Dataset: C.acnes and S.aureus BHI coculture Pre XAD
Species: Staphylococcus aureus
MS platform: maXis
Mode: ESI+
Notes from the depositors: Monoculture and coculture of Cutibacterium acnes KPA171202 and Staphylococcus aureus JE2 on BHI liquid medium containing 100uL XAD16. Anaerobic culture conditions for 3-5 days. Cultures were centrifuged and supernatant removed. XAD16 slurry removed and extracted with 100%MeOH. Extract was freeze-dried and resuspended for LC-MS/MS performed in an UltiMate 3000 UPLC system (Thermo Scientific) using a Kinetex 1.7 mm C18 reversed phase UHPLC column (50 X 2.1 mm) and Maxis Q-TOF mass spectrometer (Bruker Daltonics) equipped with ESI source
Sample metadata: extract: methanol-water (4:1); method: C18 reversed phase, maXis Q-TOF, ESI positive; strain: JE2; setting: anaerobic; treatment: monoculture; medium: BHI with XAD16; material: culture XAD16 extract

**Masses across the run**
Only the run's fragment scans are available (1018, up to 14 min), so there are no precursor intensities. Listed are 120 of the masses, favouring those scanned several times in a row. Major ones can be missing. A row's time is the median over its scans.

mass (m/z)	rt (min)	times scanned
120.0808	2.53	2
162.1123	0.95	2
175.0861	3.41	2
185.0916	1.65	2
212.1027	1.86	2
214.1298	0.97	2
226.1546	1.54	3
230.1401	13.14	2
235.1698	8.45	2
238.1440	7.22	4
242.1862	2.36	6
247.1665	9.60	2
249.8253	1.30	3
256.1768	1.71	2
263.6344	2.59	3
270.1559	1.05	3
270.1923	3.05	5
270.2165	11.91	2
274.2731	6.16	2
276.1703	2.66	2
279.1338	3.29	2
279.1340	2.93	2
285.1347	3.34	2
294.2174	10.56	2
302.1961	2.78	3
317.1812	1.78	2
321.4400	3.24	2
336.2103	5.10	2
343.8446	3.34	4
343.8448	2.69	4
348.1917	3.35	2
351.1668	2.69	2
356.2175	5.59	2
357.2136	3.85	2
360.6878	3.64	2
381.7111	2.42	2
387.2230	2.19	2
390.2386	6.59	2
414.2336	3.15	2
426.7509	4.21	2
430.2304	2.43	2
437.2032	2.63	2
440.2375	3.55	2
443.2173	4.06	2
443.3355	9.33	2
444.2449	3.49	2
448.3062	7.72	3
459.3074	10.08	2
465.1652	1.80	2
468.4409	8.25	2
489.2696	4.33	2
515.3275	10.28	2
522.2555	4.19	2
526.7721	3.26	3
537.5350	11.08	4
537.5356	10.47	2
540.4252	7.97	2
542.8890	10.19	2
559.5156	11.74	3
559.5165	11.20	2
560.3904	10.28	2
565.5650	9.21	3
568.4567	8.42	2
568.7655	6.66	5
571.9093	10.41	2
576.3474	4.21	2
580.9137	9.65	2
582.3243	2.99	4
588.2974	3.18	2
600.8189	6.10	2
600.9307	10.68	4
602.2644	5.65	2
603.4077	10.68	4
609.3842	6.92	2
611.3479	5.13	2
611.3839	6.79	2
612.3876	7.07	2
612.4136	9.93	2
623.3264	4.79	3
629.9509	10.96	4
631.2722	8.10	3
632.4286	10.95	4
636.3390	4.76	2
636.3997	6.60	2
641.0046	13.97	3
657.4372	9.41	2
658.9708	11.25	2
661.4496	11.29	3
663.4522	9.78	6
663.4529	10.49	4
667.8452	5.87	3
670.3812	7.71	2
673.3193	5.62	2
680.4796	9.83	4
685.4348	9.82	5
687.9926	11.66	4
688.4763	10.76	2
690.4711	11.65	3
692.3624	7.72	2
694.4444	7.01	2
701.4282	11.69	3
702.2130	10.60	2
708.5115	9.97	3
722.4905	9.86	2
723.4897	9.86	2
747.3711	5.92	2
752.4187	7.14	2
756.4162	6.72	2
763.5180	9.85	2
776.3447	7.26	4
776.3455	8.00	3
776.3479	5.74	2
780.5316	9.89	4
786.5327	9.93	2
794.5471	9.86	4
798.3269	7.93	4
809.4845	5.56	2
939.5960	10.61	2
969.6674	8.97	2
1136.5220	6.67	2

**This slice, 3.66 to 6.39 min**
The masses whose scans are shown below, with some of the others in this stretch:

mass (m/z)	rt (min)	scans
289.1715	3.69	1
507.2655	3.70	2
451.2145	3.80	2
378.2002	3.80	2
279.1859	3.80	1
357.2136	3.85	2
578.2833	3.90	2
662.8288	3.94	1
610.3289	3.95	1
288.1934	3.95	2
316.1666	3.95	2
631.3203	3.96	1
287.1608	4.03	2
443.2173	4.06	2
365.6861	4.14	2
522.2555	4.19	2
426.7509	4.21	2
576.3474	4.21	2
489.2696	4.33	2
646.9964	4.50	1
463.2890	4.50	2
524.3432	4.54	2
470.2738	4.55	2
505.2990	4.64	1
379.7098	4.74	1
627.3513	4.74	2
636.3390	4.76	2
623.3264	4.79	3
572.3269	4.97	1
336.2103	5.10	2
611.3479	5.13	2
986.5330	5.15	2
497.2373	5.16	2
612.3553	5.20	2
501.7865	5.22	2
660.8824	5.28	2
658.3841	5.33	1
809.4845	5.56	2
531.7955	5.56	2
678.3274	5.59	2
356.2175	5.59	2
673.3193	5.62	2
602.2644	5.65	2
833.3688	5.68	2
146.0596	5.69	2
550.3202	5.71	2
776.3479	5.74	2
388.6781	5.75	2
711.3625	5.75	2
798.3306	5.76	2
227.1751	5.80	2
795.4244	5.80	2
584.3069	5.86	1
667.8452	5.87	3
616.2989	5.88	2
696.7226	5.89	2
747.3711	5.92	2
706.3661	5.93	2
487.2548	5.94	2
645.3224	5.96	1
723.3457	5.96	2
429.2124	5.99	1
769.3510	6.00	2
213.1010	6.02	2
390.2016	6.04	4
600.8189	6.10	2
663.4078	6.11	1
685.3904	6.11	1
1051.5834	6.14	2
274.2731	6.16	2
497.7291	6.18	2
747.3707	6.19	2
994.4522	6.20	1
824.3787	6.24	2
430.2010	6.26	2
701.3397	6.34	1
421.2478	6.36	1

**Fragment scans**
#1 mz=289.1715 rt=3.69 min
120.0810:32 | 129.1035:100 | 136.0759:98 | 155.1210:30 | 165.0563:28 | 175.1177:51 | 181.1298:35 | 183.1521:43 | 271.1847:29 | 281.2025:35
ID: Fragments with one fitting formula: 120.0810 C8H10N+. Possible markers: 120.0810 (phenylalanine immonium).

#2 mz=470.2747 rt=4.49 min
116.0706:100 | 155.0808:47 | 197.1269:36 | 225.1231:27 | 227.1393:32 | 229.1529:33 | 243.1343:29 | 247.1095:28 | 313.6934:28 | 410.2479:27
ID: Fragments with one fitting formula: 116.0706 C5H10NO2+.

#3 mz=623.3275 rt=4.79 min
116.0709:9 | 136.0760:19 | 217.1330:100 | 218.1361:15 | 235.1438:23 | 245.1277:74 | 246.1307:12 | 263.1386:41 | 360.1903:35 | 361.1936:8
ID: Fragments with one fitting formula: 136.0760 C8H10NO+, 116.0709 C5H10NO2+. Possible markers: 136.0760 (tyrosine immonium).

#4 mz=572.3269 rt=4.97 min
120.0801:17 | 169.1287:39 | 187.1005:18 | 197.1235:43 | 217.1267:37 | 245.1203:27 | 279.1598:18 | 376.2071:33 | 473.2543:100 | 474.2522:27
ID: Fragments with one fitting formula: 120.0801 C8H10N+. Possible markers: 120.0801 (phenylalanine immonium).

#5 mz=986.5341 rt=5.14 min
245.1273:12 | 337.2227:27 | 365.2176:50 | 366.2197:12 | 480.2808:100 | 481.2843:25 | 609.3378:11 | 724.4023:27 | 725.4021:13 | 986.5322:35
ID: [M+H]+ of C51H71N9O11; a weak lead is CCC(C)C(NC(=O)C1CCCN1C(=O)CNC(=O)C1CCCN1C(=O)C(Cc1ccccc1)NC(=O)C1CCCN1C(=O)C(Cc1ccc(O)cc1)NC(=O)C(N)C(C)C)C(=O)N1CCCC1C(=O)O or something close to it. Class: Carboxylic acids and derivatives.
Fragment ions:
  245.1273 = C14H17N2O2+
  986.5322 = C51H72N9O11+ precursor

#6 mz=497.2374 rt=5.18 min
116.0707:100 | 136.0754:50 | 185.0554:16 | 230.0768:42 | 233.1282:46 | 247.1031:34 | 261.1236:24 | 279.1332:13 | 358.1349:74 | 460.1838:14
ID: Fragments with one fitting formula: 136.0754 C8H10NO+, 116.0707 C5H10NO2+. Possible markers: 136.0754 (tyrosine immonium).

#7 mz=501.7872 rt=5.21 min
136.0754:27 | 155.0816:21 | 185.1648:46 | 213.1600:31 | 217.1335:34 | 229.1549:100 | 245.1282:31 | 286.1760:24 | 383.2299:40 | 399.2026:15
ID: Fragments with one fitting formula: 155.0816 C7H11N2O2+, 136.0754 C8H10NO+. Possible markers: 136.0754 (tyrosine immonium).

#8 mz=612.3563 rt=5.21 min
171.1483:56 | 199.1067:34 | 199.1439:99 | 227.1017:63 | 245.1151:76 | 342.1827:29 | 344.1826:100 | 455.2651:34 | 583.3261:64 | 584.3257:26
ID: Mass differences fit C2H4 to 584.3257.

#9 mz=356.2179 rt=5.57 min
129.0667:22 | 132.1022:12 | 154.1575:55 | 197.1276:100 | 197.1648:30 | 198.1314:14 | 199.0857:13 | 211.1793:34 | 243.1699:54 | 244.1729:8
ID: Likely formula C17H29N3O5 ([M+H]+, ion C17H30N3O5+). A better scan would help confirm this.
Fragment ions:
  132.1022 = C6H14NO2+
  197.1276 = C10H17N2O2+
  197.1648 = C11H21N2O+
  211.1793 = C12H23N2O+
  243.1699 = C12H23N2O3+

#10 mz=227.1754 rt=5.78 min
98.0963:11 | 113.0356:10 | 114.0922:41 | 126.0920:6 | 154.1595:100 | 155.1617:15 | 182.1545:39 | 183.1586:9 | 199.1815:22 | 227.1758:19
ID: Tentative composition C12H23N2O2+. A better scan would help confirm this.
Chance of each structure for C12H22N2O2 [M+H]+:
  0.12 Cyclo(L-leucyl-leucyl), CC(C)CC1NC(=O)C(CC(C)C)NC1=O
  0.03 4-methyl-2-(4-methyl-2-oxopiperidin-1-yl)pentanamide, CC(C)CC(C(N)=O)N1CCC(C)CC1=O
  0.03 Cyclo-(Leu-Ile), CCC(C)C1N=C(O)C(CC(C)C)N=C1O
  0.82 none of these
Fragment ions:
  98.0963 = C6H12N+
  126.0920 = C7H12NO+
  154.1595 = C10H20N+
  182.1545 = C11H20NO+
  227.1758 = C12H23N2O2+ precursor

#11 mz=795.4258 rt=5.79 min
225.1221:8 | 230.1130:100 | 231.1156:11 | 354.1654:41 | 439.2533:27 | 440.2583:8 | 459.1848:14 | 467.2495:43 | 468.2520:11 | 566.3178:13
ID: Likely formula C36H58N8O12 ([M+H]+, ion C36H59N8O12+).
Chance of each structure for C36H58N8O12 [M+H]+:
  0.08 CCC(C)C(NC(=O)C(CCC(=O)O)NC(=O)C(CC(C)C)NC(=O)C1CCC(=O)N1)C(=O)NC(C(=O)N1CCCC1C(=O)NC(CC(N)=O)C(=O)O)C(C)C (in silico)
  0.03 CCC(C)C(NC(=O)C1CCC(=O)N1)C(=O)NC(CCC(=O)O)C(=O)NC(C(=O)NC(C(=O)N1CCCC1C(=O)NC(CC(N)=O)C(=O)O)C(C)C)C(C)CC (in silico)
  0.89 none of these
Fragment ions:
  225.1221 = C11H17N2O3+
  230.1130 = C9H16N3O4+

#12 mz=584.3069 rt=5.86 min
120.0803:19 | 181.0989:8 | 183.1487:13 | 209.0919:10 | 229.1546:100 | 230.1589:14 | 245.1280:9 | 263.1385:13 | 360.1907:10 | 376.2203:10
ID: Likely formula C30H41N5O7 ([M+H]+, ion C30H42N5O7+). Class: Polypeptides.
Fragment ions:
  120.0803 = C8H10N+
  183.1487 = C10H19N2O+
  209.0919 = C10H13N2O3+
  229.1546 = C11H21N2O3+
  245.1280 = C14H17N2O2+
  263.1385 = C14H19N2O3+
  360.1907 = C19H26N3O4+

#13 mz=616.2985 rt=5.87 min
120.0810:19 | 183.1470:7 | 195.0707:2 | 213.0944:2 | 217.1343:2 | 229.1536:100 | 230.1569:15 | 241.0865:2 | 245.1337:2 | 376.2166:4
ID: Likely formula C30H41N5O9 ([M+H]+, ion C30H42N5O9+).
Chance of each structure for C30H41N5O9 [M+H]+:
  0.07 CCC(C)C(NC(=O)C1CCCN1C(=O)C(Cc1ccccc1)NC(=O)C(CCC(=O)O)NC(=O)C1CCC(=O)N1)C(=O)O (in silico)
  0.04 CC(C)CC(NC(=O)C1CCCN1C(=O)C(Cc1ccccc1)NC(=O)C(CCC(=O)O)NC(=O)C1CCC(=O)N1)C(=O)O (in silico)
  0.89 none of these
Fragment ions:
  120.0810 = C8H10N+
  229.1536 = C11H21N2O3+
  376.2166 = C15H30N5O6+

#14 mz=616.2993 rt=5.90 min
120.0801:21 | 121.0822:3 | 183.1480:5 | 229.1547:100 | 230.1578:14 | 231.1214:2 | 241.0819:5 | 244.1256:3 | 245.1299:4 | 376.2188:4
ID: Likely formula C30H41N5O9 ([M+H]+, ion C30H42N5O9+).
Chance of each structure for C30H41N5O9 [M+H]+:
  0.07 CCC(C)C(NC(=O)C1CCCN1C(=O)C(Cc1ccccc1)NC(=O)C(CCC(=O)O)NC(=O)C1CCC(=O)N1)C(=O)O (in silico)
  0.04 CC(C)CC(NC(=O)C1CCCN1C(=O)C(Cc1ccccc1)NC(=O)C(CCC(=O)O)NC(=O)C1CCC(=O)N1)C(=O)O (in silico)
  0.89 none of these
Fragment ions:
  120.0801 = C8H10N+
  183.1480 = C10H19N2O+
  229.1547 = C11H21N2O3+
  241.0819 = C10H13N2O5+

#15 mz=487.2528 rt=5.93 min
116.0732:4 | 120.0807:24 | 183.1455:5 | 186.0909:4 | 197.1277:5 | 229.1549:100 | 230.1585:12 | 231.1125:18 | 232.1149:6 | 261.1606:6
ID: The ion is C25H35N4O6+.
Fragment ions:
  120.0807 = C8H10N+
  186.0909 = C12H12NO+
  197.1277 = C10H17N2O2+
  229.1549 = C11H21N2O3+
  231.1125 = C13H15N2O2+

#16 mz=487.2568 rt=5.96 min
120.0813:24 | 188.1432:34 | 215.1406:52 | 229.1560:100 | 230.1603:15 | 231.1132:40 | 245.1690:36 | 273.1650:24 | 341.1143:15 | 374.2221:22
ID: Likely formula C25H34N4O6 ([M+H]+, ion C25H35N4O6+).
Fragment ions:
  120.0813 = C8H10N+
  188.1432 = C13H18N+
  215.1406 = C13H17N3+•
  229.1560 = C14H19N3+•
  231.1132 = C13H15N2O2+
  374.2221 = C24H28N3O+

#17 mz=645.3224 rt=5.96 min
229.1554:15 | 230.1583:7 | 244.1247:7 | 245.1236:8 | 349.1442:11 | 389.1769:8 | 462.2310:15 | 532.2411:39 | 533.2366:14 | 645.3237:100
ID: Likely formula C29H46N6O9 ([M+Na]+, ion C29H46N6NaO9+). A better scan would help confirm this.
Fragment ions:
  229.1554 = C14H22NaO+
  244.1247 = C5H18N5O6+
  245.1236 = C9H17N4O4+
  462.2310 = C20H33N5NaO6+
  645.3237 = C29H46N6NaO9+ precursor

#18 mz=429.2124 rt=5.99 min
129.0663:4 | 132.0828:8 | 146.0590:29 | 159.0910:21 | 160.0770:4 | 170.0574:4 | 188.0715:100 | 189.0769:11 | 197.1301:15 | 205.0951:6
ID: The ion is C22H29N4O5+. A better scan would help confirm this.

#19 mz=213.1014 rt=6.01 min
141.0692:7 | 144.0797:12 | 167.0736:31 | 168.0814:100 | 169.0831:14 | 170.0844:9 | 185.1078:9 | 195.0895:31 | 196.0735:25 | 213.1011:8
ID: Fragments with one fitting formula: 144.0797 C10H10N+, 141.0692 C11H9+.

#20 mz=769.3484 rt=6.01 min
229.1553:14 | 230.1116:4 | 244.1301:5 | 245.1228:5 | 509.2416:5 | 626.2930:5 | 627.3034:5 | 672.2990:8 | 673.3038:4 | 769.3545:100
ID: Tentative composition C39H50N6NaO9+. Another ion of the same compound would help confirm this.
Fragment ions:
  229.1553 = C14H22NaO+
  244.1301 = C13H19NNaO2+
  673.3038 = C34H44N5NaO8+•
  769.3545 = C39H50N6NaO9+ precursor

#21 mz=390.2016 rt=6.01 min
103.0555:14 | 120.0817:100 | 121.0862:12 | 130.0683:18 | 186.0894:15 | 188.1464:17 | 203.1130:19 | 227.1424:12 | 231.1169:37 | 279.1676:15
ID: Tentative composition C20H28N3O5+.

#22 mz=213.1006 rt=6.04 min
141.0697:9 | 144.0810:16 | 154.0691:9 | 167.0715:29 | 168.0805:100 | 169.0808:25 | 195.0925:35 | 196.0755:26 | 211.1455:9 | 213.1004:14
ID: Fragments with one fitting formula: 144.0810 C10H10N+, 141.0697 C11H9+.

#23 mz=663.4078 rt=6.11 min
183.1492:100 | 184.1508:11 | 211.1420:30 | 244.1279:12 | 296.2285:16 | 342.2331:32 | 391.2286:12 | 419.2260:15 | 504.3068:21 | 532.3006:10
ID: Likely formula C33H54N6O8 ([M+H]+, ion C33H55N6O8+).
Fragment ions:
  183.1492 = C10H19N2O+
  211.1420 = C9H17N5O+•
  244.1279 = C10H18N3O4+
  296.2285 = C11H30N5O4+
  342.2331 = C12H32N5O6+
  391.2286 = C15H31N6O6+
  504.3068 = C27H42N3O6+
  532.3006 = C28H42N3O7+

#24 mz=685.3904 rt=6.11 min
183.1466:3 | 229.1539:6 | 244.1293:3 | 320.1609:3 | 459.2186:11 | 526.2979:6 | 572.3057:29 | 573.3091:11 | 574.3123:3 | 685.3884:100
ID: Appears at about the same time as scan 23, and together they fit one molecule, C33H54N6O8, as [M+H]+ there and [M+Na]+ here. So this ion is probably C33H54N6NaO8+.
Fragment ions:
  183.1466 = C8H20N2NaO+
  229.1539 = C11H21N2O3+
  526.2979 = C26H41N5NaO5+
  685.3884 = C33H54N6NaO8+ precursor

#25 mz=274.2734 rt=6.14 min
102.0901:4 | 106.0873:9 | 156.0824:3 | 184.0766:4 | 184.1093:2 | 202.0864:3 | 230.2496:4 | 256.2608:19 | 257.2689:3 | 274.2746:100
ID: Tentative composition C16H36NO2+. A better scan would help confirm this.

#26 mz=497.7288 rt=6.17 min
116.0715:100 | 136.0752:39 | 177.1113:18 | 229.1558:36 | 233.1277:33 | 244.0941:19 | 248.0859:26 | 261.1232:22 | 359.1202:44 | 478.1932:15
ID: Fragments with one fitting formula: 136.0752 C8H10NO+. Possible markers: 136.0752 (tyrosine immonium).

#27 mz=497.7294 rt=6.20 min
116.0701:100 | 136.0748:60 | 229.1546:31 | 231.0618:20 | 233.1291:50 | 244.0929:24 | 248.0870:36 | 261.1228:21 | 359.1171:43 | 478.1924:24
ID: Fragments with one fitting formula: 116.0701 C5H10NO2+.

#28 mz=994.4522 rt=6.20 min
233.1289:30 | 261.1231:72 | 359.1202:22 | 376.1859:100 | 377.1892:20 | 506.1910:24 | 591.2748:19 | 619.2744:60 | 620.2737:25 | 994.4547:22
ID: Tentative composition C47H64N9O15+.
Fragment ions:
  233.1289 = C13H17N2O2+
  261.1231 = C14H17N2O3+
  994.4547 = C47H64N9O15+ precursor

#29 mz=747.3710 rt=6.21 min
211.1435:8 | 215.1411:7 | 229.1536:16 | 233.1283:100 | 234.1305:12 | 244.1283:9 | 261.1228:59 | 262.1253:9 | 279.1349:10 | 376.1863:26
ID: Likely formula C39H50N6O9 ([M+H]+, ion C39H51N6O9+). Class: Polypeptides. A better scan would help confirm this.
Fragment ions:
  211.1435 = C11H19N2O2+
  229.1536 = C11H21N2O3+
  233.1283 = C13H17N2O2+
  244.1283 = C10H18N3O4+
  261.1228 = C14H17N2O3+
  279.1349 = C15H15N6+
  376.1863 = C19H26N3O5+

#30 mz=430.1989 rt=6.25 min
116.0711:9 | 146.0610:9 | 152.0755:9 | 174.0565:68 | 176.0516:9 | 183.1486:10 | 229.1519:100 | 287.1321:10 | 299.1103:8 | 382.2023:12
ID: Tentative composition C19H32N3O6S+. A better scan would help confirm this. Much of the strong signal is not assigned to this ion.

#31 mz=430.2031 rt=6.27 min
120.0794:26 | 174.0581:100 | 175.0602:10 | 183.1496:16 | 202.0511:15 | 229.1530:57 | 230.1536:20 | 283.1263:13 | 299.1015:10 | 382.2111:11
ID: Unknown.

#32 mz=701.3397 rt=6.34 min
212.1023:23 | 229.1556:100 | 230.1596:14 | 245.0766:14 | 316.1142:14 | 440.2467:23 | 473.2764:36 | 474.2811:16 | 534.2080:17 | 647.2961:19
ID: Not annotated.

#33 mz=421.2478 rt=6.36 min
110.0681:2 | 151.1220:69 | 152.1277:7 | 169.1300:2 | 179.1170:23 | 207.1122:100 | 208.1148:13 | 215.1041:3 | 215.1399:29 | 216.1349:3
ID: Tentative composition C26H33N2O3+.
Fragment ions:
  151.1220 = C9H15N2+
  179.1170 = C10H15N2O+
  207.1122 = C11H15N2O2+

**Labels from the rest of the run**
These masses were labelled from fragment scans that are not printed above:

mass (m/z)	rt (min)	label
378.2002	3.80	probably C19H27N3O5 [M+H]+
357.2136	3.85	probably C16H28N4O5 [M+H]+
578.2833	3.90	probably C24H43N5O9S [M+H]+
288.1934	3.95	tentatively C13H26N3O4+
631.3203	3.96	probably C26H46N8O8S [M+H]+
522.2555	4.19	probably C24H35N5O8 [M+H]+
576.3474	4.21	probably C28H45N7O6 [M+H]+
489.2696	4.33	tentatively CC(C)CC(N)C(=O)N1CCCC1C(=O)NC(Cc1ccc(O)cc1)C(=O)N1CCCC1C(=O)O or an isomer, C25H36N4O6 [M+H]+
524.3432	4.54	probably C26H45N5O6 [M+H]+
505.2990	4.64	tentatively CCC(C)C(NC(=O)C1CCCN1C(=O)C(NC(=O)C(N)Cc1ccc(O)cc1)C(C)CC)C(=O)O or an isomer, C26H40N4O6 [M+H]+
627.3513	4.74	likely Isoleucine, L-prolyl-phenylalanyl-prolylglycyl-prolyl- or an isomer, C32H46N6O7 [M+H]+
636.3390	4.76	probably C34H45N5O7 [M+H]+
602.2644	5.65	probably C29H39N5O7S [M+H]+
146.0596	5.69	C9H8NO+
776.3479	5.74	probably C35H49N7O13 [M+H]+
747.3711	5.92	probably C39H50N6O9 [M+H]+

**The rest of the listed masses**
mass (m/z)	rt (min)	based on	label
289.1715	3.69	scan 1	unknown
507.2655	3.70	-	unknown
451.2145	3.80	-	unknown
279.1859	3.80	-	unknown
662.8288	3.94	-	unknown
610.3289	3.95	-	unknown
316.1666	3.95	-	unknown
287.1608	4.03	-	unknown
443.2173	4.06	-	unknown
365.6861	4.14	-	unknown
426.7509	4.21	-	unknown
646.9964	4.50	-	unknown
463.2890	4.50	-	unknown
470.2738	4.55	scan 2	unknown
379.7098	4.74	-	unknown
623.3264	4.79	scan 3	unknown
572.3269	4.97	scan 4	unknown
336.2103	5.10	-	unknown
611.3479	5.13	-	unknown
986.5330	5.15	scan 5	tentatively CCC(C)C(NC(=O)C1CCCN1C(=O)CNC(=O)C1CCCN1C(=O)C(Cc1ccccc1)NC(=O)C1CCCN1C(=O)C(Cc1ccc(O)cc1)NC(=O)C(N)C(C)C)C(=O)N1CCCC1C(=O)O or an isomer, C51H71N9O11 [M+H]+
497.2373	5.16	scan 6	unknown
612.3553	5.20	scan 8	unknown
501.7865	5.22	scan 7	unknown
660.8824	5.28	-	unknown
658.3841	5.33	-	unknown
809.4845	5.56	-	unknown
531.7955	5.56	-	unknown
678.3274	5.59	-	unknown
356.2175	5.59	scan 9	probably C17H29N3O5 [M+H]+
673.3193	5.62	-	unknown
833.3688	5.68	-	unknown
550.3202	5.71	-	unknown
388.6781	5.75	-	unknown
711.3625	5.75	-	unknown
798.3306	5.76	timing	probably [M+Na]+ of the molecule that gives 776.3479 (C35H49N7O13)
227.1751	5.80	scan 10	tentatively C12H23N2O2+
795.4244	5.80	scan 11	probably C36H58N8O12 [M+H]+
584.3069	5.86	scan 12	probably C30H41N5O7 [M+H]+
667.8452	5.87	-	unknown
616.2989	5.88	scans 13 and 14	probably C30H41N5O9 [M+H]+
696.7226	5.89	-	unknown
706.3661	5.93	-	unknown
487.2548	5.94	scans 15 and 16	probably C25H34N4O6 [M+H]+
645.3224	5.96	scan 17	probably C29H46N6O9 [M+Na]+
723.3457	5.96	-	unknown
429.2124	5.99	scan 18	probably C22H29N4O5+
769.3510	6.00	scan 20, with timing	probably [M+Na]+ of the molecule that gives 747.3711 (C39H50N6O9)
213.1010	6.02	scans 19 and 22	unknown
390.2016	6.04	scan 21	tentatively C20H28N3O5+
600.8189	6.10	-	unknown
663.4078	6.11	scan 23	probably C33H54N6O8 [M+H]+
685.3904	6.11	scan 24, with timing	probably [M+Na]+ of the molecule that gives 663.4078 (C33H54N6O8)
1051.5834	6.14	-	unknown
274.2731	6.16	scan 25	tentatively C16H36NO2+
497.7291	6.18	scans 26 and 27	unknown
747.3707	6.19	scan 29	probably C39H50N6O9 [M+H]+
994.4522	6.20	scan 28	tentatively C47H64N9O15+
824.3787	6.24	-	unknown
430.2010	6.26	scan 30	tentatively C19H32N3O6S+ (the spectrum may be mixed)
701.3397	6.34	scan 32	unknown
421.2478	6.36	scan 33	tentatively C26H33N2O3+

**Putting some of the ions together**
- At 5.74 min, 2 masses probably come from one molecule, C35H49N7O13: 776.3479 [M+H]+ and 798.3306 [M+Na]+.
- At 5.92 min, 2 masses probably come from one molecule, C39H50N6O9: 747.3711 [M+H]+ and 769.3510 [M+Na]+.
- At 6.11 min, 2 masses probably come from one molecule, C33H54N6O8: 663.4078 [M+H]+ and 685.3904 [M+Na]+.